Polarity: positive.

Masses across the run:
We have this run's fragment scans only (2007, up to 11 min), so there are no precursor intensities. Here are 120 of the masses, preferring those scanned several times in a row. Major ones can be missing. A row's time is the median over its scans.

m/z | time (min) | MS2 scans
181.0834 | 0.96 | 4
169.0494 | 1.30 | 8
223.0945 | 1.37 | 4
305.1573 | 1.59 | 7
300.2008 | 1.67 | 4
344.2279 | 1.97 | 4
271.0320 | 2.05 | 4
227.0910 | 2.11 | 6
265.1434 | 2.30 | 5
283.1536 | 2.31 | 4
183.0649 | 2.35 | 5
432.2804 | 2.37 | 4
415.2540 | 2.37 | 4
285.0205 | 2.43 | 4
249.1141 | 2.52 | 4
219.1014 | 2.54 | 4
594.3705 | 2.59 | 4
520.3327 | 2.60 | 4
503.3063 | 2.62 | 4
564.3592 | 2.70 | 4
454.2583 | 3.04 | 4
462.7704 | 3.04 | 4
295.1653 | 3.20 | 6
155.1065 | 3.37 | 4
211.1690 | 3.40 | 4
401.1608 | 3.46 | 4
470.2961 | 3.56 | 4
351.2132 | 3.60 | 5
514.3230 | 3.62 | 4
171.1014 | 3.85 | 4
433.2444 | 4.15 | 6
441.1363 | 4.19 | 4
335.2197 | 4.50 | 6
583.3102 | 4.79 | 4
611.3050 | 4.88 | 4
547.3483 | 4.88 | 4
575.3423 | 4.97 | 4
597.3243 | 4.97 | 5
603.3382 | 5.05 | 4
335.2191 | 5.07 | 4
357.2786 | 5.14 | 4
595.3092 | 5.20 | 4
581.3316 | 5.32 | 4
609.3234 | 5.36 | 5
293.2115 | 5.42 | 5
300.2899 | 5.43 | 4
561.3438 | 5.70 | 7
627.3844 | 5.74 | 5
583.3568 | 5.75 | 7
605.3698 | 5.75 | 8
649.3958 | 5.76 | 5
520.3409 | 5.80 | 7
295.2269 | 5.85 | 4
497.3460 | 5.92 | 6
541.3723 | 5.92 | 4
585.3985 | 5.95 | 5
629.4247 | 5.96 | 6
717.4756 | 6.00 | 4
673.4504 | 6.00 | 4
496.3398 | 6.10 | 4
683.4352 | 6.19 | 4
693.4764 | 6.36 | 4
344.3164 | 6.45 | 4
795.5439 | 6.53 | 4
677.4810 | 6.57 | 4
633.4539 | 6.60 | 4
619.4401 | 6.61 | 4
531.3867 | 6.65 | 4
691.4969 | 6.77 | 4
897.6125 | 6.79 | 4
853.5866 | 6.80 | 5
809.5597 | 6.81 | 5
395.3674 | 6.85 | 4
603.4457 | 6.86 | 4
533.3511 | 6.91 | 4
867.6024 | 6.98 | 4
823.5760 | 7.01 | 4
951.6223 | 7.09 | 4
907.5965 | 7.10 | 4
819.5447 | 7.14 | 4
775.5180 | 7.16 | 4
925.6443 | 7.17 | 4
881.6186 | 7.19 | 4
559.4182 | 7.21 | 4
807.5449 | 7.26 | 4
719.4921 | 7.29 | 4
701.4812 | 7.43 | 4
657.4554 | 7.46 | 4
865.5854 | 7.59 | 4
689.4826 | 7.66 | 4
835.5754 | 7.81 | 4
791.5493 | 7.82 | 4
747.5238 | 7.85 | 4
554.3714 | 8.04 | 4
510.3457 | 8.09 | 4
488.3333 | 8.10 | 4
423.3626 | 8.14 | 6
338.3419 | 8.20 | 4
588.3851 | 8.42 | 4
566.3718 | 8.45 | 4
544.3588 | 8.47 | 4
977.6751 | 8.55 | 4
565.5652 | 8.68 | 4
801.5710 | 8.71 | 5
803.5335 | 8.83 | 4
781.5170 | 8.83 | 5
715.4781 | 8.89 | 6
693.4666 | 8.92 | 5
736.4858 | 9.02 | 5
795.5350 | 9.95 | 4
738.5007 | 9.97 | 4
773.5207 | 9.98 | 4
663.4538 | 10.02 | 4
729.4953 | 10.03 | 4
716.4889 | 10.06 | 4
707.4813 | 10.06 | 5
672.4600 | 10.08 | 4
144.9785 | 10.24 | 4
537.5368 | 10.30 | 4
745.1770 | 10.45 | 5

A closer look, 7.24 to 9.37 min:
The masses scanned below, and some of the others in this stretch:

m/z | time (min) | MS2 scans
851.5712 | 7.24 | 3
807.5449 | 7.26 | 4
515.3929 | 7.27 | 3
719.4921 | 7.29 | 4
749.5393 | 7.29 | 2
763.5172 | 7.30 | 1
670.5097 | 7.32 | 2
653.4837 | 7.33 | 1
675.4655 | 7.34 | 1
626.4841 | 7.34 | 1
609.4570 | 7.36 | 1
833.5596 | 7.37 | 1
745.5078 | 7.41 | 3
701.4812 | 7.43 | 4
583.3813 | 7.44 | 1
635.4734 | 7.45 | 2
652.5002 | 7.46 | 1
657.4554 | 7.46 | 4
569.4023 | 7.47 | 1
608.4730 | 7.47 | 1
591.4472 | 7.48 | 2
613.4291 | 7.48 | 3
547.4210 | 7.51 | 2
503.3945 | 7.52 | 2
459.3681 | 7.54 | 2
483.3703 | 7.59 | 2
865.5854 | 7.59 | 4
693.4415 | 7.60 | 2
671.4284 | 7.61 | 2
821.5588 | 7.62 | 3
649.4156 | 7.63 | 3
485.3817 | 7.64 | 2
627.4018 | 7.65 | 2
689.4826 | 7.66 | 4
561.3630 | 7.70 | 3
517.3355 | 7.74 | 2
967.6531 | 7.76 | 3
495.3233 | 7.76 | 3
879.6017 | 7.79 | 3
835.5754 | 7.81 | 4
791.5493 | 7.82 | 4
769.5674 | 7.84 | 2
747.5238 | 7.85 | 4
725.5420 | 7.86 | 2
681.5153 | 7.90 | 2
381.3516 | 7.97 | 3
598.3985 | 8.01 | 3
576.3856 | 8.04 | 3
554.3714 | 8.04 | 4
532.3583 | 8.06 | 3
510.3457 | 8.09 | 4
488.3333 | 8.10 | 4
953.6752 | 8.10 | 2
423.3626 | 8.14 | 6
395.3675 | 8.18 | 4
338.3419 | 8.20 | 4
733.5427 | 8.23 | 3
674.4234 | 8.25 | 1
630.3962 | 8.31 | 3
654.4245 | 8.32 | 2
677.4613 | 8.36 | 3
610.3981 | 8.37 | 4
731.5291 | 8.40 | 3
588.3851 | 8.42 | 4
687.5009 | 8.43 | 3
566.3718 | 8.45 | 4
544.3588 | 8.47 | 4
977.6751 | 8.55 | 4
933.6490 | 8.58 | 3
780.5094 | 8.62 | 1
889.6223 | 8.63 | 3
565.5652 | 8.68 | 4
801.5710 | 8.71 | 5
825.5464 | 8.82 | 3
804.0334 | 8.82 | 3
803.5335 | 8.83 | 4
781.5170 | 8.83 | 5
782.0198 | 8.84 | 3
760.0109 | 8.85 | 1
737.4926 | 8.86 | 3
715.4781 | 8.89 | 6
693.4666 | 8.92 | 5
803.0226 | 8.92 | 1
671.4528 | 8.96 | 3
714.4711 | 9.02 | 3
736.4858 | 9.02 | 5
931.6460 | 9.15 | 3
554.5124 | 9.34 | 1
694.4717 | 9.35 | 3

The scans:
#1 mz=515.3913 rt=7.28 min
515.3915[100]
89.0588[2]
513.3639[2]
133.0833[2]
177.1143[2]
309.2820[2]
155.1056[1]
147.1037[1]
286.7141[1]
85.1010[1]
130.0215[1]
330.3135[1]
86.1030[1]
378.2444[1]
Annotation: Ion formula probably C27H56NaO7+. This scan alone may not settle the call.

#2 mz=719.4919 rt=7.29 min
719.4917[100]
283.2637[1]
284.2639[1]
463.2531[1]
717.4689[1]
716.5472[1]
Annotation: Ion formula probably C36H72NaO12+. This scan alone may not settle the call.

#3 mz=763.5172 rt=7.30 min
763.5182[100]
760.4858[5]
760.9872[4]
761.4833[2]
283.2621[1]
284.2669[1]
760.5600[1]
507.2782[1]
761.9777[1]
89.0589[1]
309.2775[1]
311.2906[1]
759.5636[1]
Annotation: Assigned ions: 507.2782 C22H44NaO11+, 283.2621 C18H35O2+. Ion formula probably C38H76NaO13+.

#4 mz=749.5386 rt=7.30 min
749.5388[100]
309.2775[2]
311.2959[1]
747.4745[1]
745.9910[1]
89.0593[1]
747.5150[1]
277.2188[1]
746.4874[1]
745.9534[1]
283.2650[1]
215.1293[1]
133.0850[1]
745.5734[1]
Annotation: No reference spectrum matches. No confident formula. By mass alone: 89.0593 C4H9O2+.

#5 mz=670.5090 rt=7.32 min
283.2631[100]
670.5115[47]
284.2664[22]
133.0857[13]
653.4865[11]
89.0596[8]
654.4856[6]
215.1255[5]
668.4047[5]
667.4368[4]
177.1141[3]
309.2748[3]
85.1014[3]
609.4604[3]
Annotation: Ion formula probably C34H72NO11+. This ion alone may not settle the call. Confidence 0.71.

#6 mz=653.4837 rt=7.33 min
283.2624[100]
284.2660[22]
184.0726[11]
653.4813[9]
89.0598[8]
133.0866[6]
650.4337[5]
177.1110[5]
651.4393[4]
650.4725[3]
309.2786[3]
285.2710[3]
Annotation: [M+H]+ of C34H68O11; a weak lead is CCCCCCCCCCCCCCCC(=O)OCCOCCOCCOCCOCCOCCOCCOCCOCCO or something close to it. Confidence 0.63.

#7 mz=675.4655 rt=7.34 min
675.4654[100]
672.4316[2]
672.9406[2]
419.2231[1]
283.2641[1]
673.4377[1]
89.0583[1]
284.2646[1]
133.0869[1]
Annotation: Elutes with scan 6, and together they fit one molecule, C34H68O11, as [M+H]+ there and [M+Na]+ here. That would make the ion C34H68NaO11+.

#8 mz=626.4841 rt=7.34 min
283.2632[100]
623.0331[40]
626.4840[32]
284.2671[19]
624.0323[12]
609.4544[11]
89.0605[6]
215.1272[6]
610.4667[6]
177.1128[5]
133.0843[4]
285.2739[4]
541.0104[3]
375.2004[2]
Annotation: Ion formula probably C32H68NO10+. This ion alone may not settle the call. Confidence 0.78.

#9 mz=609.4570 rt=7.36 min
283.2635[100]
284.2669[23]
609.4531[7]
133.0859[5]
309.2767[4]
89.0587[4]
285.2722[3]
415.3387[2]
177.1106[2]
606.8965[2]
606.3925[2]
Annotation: Peaks explained: 283.2635 C18H35O2+, 133.0859 C6H13O3+. Likely CCCCCCCCCCCCCCCC(=O)OCCOCCOCCOCCOCCOCCOCCOCCO or a close isomer (C32H64O10, [M+H]+). Confidence 0.73.

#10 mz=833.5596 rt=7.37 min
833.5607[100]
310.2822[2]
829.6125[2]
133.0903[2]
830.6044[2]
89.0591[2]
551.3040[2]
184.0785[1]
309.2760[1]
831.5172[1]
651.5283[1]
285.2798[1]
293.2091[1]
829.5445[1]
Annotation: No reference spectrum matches. No confident formula. By mass alone: 89.0591 C4H9O2+.

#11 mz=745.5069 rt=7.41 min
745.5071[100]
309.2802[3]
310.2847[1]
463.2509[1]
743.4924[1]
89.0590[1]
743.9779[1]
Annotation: Ion formula probably C38H74NaO12+.

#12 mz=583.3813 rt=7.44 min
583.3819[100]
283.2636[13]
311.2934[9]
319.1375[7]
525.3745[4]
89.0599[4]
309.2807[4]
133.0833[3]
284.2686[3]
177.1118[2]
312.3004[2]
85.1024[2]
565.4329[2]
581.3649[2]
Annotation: Ion formula probably C30H56NaO9+. The call may need more than this one scan. Confidence 0.64.
Structure candidates for C30H56O9 [M+Na]+, most likely first: CCCCCCCCCC(CC(=O)O)OC(=O)CC(CCCCCCCCC)OC1OC(C)C(O)C(O)C1O 27%; other 73%

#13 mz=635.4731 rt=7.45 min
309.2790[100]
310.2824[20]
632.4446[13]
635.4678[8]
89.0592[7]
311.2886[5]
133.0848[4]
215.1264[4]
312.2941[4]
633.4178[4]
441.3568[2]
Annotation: [M+H]+ of C34H66O10; a weak lead is CCCCCCCCC=CCCCCCCCC(=O)OCCOCCOCCOCCOCCOCCOCCOCCO or something close to it. Confidence 0.63.

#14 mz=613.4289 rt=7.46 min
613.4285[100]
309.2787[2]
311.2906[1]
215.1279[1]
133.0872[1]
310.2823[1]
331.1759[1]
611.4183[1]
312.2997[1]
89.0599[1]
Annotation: Ion formula C32H62NaO9+; adduct and structure open. This scan alone may not settle the call.

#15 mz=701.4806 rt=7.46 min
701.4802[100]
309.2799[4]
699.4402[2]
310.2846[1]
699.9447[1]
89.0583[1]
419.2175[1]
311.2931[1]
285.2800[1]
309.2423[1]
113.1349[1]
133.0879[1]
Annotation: Ion formula probably C36H70NaO11+. This scan alone may not settle the call.

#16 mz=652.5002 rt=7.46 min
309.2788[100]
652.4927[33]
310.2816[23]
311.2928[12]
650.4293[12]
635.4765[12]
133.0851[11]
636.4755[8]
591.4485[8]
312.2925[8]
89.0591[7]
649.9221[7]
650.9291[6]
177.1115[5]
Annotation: Elutes with scan 13, and together they fit one molecule, C34H66O10, as [M+H]+ there and [M+NH4]+ here. Fragment formulas: 311.2928 C20H39O2+, 309.2788 C20H37O2+. [M+NH4]+ of C34H66O10; a weak lead is CCCCCCCCC=CCCCCCCCC(=O)OCCOCCOCCOCCOCCOCCOCCOCCO or something close to it. Confidence 0.56. Class: Fatty Acyls.

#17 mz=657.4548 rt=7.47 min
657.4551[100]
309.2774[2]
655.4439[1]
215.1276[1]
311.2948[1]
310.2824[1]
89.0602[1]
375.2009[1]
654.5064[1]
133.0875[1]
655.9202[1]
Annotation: Elutes with scan 13, and the two masses fit one molecule, C34H66O10, as [M+H]+ there and [M+Na]+ here. Fragments: 375.2009 C18H31O8+, 311.2948 C20H39O2+, 309.2774 C20H37O2+, 215.1276 C11H19O4+. [M+Na]+ of C34H66O10; a weak lead is CCCCCCCCC=CCCCCCCCC(=O)OCCOCCOCCOCCOCCOCCOCCOCCO or something close to it. Confidence 0.67.

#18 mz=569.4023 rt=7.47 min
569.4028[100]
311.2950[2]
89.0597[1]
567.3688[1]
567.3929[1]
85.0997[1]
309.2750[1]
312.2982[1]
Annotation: Ion formula probably C30H58NaO8+. This scan alone may not settle the call. Confidence 0.70.
Structure candidates for C30H58O8 [M+Na]+, most likely first: CCCCCCCCC=CCCCCCCCC(=O)OCCOCCOCCOCCOCCOCCO 25%; other 75%

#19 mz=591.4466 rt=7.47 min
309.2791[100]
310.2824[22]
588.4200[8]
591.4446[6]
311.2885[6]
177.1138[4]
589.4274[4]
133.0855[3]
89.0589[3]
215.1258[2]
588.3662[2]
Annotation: Ion C32H63O9+, likely [M+H]+ of C32H62O9; structure open. Confidence 0.82.
Structure candidates for C32H62O9 [M+H]+, most likely first: CCCCCCCCC=CCCCCCCCC(=O)OCCOCCOCCOCCOCCOCCOCCO (in silico) 18%; other 82%

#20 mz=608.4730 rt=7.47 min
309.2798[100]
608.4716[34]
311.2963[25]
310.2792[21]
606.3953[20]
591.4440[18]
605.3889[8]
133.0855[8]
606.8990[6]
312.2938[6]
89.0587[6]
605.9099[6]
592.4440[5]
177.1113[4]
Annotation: Appears at about the same time as scan 19, and together they fit one molecule, C32H62O9, as [M+H]+ there and [M+NH4]+ here. That would make the ion C32H66NO9+.

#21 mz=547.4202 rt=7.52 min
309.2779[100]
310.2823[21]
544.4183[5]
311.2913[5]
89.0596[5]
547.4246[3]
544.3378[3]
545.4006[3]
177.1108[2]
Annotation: [M+H]+ of C30H58O8; a weak lead is CCCCCCCCC=CCCCCCCCC(=O)OCCOCCOCCOCCOCCOCCO or something close to it. Confidence 0.53.

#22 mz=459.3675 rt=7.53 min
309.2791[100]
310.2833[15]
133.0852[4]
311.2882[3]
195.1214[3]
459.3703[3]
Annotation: Ion C26H51O6+, likely [M+H]+ of C26H50O6; structure open. Confidence 0.83.

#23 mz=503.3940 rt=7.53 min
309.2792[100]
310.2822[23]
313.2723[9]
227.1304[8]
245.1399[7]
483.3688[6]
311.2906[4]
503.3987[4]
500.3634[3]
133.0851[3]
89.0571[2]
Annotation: Ion C28H55O7+, likely [M+H]+ of C28H54O7; structure open. This ion alone may not settle the call. Confidence 0.85.

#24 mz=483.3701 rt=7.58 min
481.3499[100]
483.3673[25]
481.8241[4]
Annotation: Ion formula probably C28H51O6+. This scan alone may not settle the call.

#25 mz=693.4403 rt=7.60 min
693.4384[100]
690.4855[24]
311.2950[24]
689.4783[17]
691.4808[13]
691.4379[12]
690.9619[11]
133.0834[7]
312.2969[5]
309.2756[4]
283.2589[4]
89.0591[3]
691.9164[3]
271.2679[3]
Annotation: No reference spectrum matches. No confident formula. By mass alone: 89.0591 C4H9O2+.

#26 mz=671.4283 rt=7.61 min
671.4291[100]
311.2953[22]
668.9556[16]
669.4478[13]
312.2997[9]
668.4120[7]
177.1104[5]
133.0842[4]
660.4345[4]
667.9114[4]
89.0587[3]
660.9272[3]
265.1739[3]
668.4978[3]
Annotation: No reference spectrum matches. No confident formula. By mass alone: 89.0587 C4H9O2+.

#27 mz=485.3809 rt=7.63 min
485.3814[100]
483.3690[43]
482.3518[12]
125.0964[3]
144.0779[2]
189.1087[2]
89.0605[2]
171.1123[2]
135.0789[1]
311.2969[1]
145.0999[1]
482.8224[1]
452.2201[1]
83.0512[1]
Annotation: Ion formula probably C26H54NaO6+. This scan alone may not settle the call.

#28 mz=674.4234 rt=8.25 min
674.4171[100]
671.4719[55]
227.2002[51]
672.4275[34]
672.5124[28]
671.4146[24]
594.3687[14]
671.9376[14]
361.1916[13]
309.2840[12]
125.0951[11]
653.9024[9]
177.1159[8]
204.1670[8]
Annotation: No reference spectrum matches. No confident formula.

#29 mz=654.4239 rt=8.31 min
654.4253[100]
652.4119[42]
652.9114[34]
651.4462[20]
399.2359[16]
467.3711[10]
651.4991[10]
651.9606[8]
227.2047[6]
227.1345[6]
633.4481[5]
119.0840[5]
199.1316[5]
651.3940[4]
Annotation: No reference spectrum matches. No confident formula.

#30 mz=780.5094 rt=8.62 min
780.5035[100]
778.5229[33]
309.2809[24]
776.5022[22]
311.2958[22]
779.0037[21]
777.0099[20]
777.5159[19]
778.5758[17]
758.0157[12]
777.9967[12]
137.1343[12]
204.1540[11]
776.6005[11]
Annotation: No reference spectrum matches. No confident formula.

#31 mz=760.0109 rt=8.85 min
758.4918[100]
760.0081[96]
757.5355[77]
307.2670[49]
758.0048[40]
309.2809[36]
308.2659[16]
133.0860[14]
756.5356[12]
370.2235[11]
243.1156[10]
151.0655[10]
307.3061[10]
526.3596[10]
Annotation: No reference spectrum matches. No confident formula. By mass alone: 133.0860 C6H13O3+.

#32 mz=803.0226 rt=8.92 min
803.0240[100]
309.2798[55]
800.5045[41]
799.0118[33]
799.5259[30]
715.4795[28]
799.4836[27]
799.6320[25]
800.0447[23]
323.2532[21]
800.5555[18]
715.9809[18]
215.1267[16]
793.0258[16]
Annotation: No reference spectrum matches. No confident formula.

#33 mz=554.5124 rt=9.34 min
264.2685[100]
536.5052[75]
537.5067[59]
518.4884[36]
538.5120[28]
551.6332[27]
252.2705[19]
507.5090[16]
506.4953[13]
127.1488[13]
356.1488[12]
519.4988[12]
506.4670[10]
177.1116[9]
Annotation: Ion C34H68NO4+, likely [M+H]+ of C34H67NO4; structure open.

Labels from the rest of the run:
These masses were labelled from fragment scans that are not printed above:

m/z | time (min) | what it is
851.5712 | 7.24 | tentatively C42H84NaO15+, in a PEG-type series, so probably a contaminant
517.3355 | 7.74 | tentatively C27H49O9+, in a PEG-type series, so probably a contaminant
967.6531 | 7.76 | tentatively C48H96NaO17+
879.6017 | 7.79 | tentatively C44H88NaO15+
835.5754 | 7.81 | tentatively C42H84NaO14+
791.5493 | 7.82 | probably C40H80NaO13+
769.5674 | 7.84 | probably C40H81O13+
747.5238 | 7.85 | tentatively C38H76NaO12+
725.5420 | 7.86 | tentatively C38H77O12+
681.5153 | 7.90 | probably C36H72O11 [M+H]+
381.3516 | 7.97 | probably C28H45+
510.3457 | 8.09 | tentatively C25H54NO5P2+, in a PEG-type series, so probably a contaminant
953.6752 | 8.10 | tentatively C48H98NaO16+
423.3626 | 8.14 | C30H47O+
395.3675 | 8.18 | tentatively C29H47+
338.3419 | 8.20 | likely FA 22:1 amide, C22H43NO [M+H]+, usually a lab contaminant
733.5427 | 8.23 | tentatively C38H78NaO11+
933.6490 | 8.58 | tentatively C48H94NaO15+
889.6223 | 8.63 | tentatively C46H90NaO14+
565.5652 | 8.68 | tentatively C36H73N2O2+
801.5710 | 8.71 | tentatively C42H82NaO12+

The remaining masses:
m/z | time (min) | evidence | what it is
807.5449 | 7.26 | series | probably a PEG-type polymer or detergent, one of a series 44.026 Da apart in neutral mass
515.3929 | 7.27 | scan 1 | tentatively C27H56NaO7+, in a PEG-type series, so probably a contaminant
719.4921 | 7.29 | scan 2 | tentatively C36H72NaO12+, in a PEG-type series, so probably a contaminant
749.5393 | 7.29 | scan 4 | unlabelled
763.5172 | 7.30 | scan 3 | tentatively C38H76NaO13+, in a PEG-type series, so probably a contaminant
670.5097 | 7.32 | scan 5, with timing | probably [M+NH4]+ of the molecule that gives 653.4837 (C34H68O11), usually a lab contaminant
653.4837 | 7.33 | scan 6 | tentatively CCCCCCCCCCCCCCCC(=O)OCCOCCOCCOCCOCCOCCOCCOCCOCCO or an isomer, C34H68O11 [M+H]+, usually a lab contaminant
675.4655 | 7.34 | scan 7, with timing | probably [M+Na]+ of the molecule that gives 653.4837 (C34H68O11), usually a lab contaminant
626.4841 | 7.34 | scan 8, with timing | probably [M+NH4]+ of the molecule that gives 609.4570 (C32H64O10), usually a lab contaminant
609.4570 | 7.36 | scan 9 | likely CCCCCCCCCCCCCCCC(=O)OCCOCCOCCOCCOCCOCCOCCOCCO or an isomer, C32H64O10 [M+H]+, usually a lab contaminant
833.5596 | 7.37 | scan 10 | unlabelled
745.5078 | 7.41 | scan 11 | tentatively C38H74NaO12+
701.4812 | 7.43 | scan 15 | tentatively C36H70NaO11+
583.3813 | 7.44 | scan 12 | tentatively C30H56NaO9+
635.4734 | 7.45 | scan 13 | tentatively CCCCCCCCC=CCCCCCCCC(=O)OCCOCCOCCOCCOCCOCCOCCOCCO or an isomer, C34H66O10 [M+H]+, usually a lab contaminant
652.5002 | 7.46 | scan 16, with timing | probably [M+NH4]+ of the molecule that gives 635.4734 (C34H66O10), usually a lab contaminant
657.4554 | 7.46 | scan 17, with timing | probably [M+Na]+ of the molecule that gives 635.4734 (C34H66O10), usually a lab contaminant
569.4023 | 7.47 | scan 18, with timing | probably [M+Na]+ of the molecule that gives 547.4210 (tentatively CCCCCCCCC=CCCCCCCCC(=O)OCCOCCOCCOCCOCCOCCO or an isomer), usually a lab contaminant
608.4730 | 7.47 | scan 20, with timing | probably [M+NH4]+ of the molecule that gives 591.4472 (C32H62O9), in a PEG-type series, so probably a contaminant
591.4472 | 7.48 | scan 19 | probably C32H62O9 [M+H]+, in a PEG-type series, so probably a contaminant
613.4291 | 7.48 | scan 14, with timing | probably [M+Na]+ of the molecule that gives 591.4472 (C32H62O9), in a PEG-type series, so probably a contaminant
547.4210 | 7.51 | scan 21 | tentatively CCCCCCCCC=CCCCCCCCC(=O)OCCOCCOCCOCCOCCOCCO or an isomer, C30H58O8 [M+H]+, usually a lab contaminant
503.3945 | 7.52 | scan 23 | probably C28H54O7 [M+H]+, in a PEG-type series, so probably a contaminant
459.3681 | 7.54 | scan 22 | probably C26H50O6 [M+H]+, in a PEG-type series, so probably a contaminant
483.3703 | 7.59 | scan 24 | tentatively C28H51O6+
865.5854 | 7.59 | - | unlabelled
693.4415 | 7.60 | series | probably a PEG-type polymer or detergent, one of a series 44.026 Da apart in neutral mass
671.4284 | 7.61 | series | probably a PEG-type polymer or detergent, one of a series 44.026 Da apart in neutral mass
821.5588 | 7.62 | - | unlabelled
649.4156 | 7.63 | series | probably a PEG-type polymer or detergent, one of a series 44.026 Da apart in neutral mass
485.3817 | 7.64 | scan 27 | tentatively C26H54NaO6+
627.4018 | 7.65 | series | probably a PEG-type polymer or detergent, one of a series 44.026 Da apart in neutral mass
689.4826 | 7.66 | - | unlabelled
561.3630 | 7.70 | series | probably a PEG-type polymer or detergent, one of a series 44.026 Da apart in neutral mass
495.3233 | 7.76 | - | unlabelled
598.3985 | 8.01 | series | probably a PEG-type polymer or detergent, one of a series 44.026 Da apart in neutral mass
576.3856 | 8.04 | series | probably a PEG-type polymer or detergent, one of a series 44.026 Da apart in neutral mass
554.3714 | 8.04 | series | probably a PEG-type polymer or detergent, one of a series 44.026 Da apart in neutral mass
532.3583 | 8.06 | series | probably a PEG-type polymer or detergent, one of a series 44.026 Da apart in neutral mass
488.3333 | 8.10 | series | probably a PEG-type polymer or detergent, one of a series 44.026 Da apart in neutral mass
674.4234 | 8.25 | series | probably a PEG-type polymer or detergent, one of a series 44.026 Da apart in neutral mass
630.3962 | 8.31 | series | probably a PEG-type polymer or detergent, one of a series 44.026 Da apart in neutral mass
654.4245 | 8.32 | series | probably a PEG-type polymer or detergent, one of a series 44.026 Da apart in neutral mass
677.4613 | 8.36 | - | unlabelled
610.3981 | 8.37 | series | probably a PEG-type polymer or detergent, one of a series 44.026 Da apart in neutral mass
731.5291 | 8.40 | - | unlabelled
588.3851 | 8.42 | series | probably a PEG-type polymer or detergent, one of a series 44.026 Da apart in neutral mass
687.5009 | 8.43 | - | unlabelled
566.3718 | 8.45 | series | probably a PEG-type polymer or detergent, one of a series 44.026 Da apart in neutral mass
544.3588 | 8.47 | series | probably a PEG-type polymer or detergent, one of a series 44.026 Da apart in neutral mass
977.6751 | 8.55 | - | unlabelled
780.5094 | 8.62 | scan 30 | unlabelled
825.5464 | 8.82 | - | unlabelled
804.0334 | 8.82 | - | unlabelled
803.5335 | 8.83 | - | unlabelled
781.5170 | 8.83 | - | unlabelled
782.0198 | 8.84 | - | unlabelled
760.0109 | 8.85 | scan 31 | unlabelled
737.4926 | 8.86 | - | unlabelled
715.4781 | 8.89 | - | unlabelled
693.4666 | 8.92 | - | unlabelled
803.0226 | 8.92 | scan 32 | unlabelled
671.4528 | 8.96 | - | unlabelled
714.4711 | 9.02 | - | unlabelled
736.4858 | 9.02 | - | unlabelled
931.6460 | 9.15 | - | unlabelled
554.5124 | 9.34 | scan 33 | probably C34H67NO4 [M+H]+
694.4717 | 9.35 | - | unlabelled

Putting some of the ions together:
- At 7.33 min, 3 masses probably come from one molecule, tentatively CCCCCCCCCCCCCCCC(=O)OCCOCCOCCOCCOCCOCCOCCOCCOCCO or an isomer (C34H68O11), usually a lab contaminant: 653.4837 [M+H]+, 675.4655 [M+Na]+ and 670.5097 [M+NH4]+.
- At 7.36 min, 2 masses probably come from one molecule, likely CCCCCCCCCCCCCCCC(=O)OCCOCCOCCOCCOCCOCCOCCOCCO or an isomer (C32H64O10), usually a lab contaminant: 609.4570 [M+H]+ and 626.4841 [M+NH4]+.
- At 7.45 min, 3 masses probably come from one molecule, tentatively CCCCCCCCC=CCCCCCCCC(=O)OCCOCCOCCOCCOCCOCCOCCOCCO or an isomer (C34H66O10), usually a lab contaminant: 635.4734 [M+H]+, 657.4554 [M+Na]+ and 652.5002 [M+NH4]+.
- At 7.48 min, 3 masses probably come from one molecule, C32H62O9, in a PEG-type series, so probably a contaminant: 591.4472 [M+H]+, 613.4291 [M+Na]+ and 608.4730 [M+NH4]+.
- At 7.51 min, 2 masses probably come from one molecule, tentatively CCCCCCCCC=CCCCCCCCC(=O)OCCOCCOCCOCCOCCOCCO or an isomer (C30H58O8), usually a lab contaminant: 547.4210 [M+H]+ and 569.4023 [M+Na]+.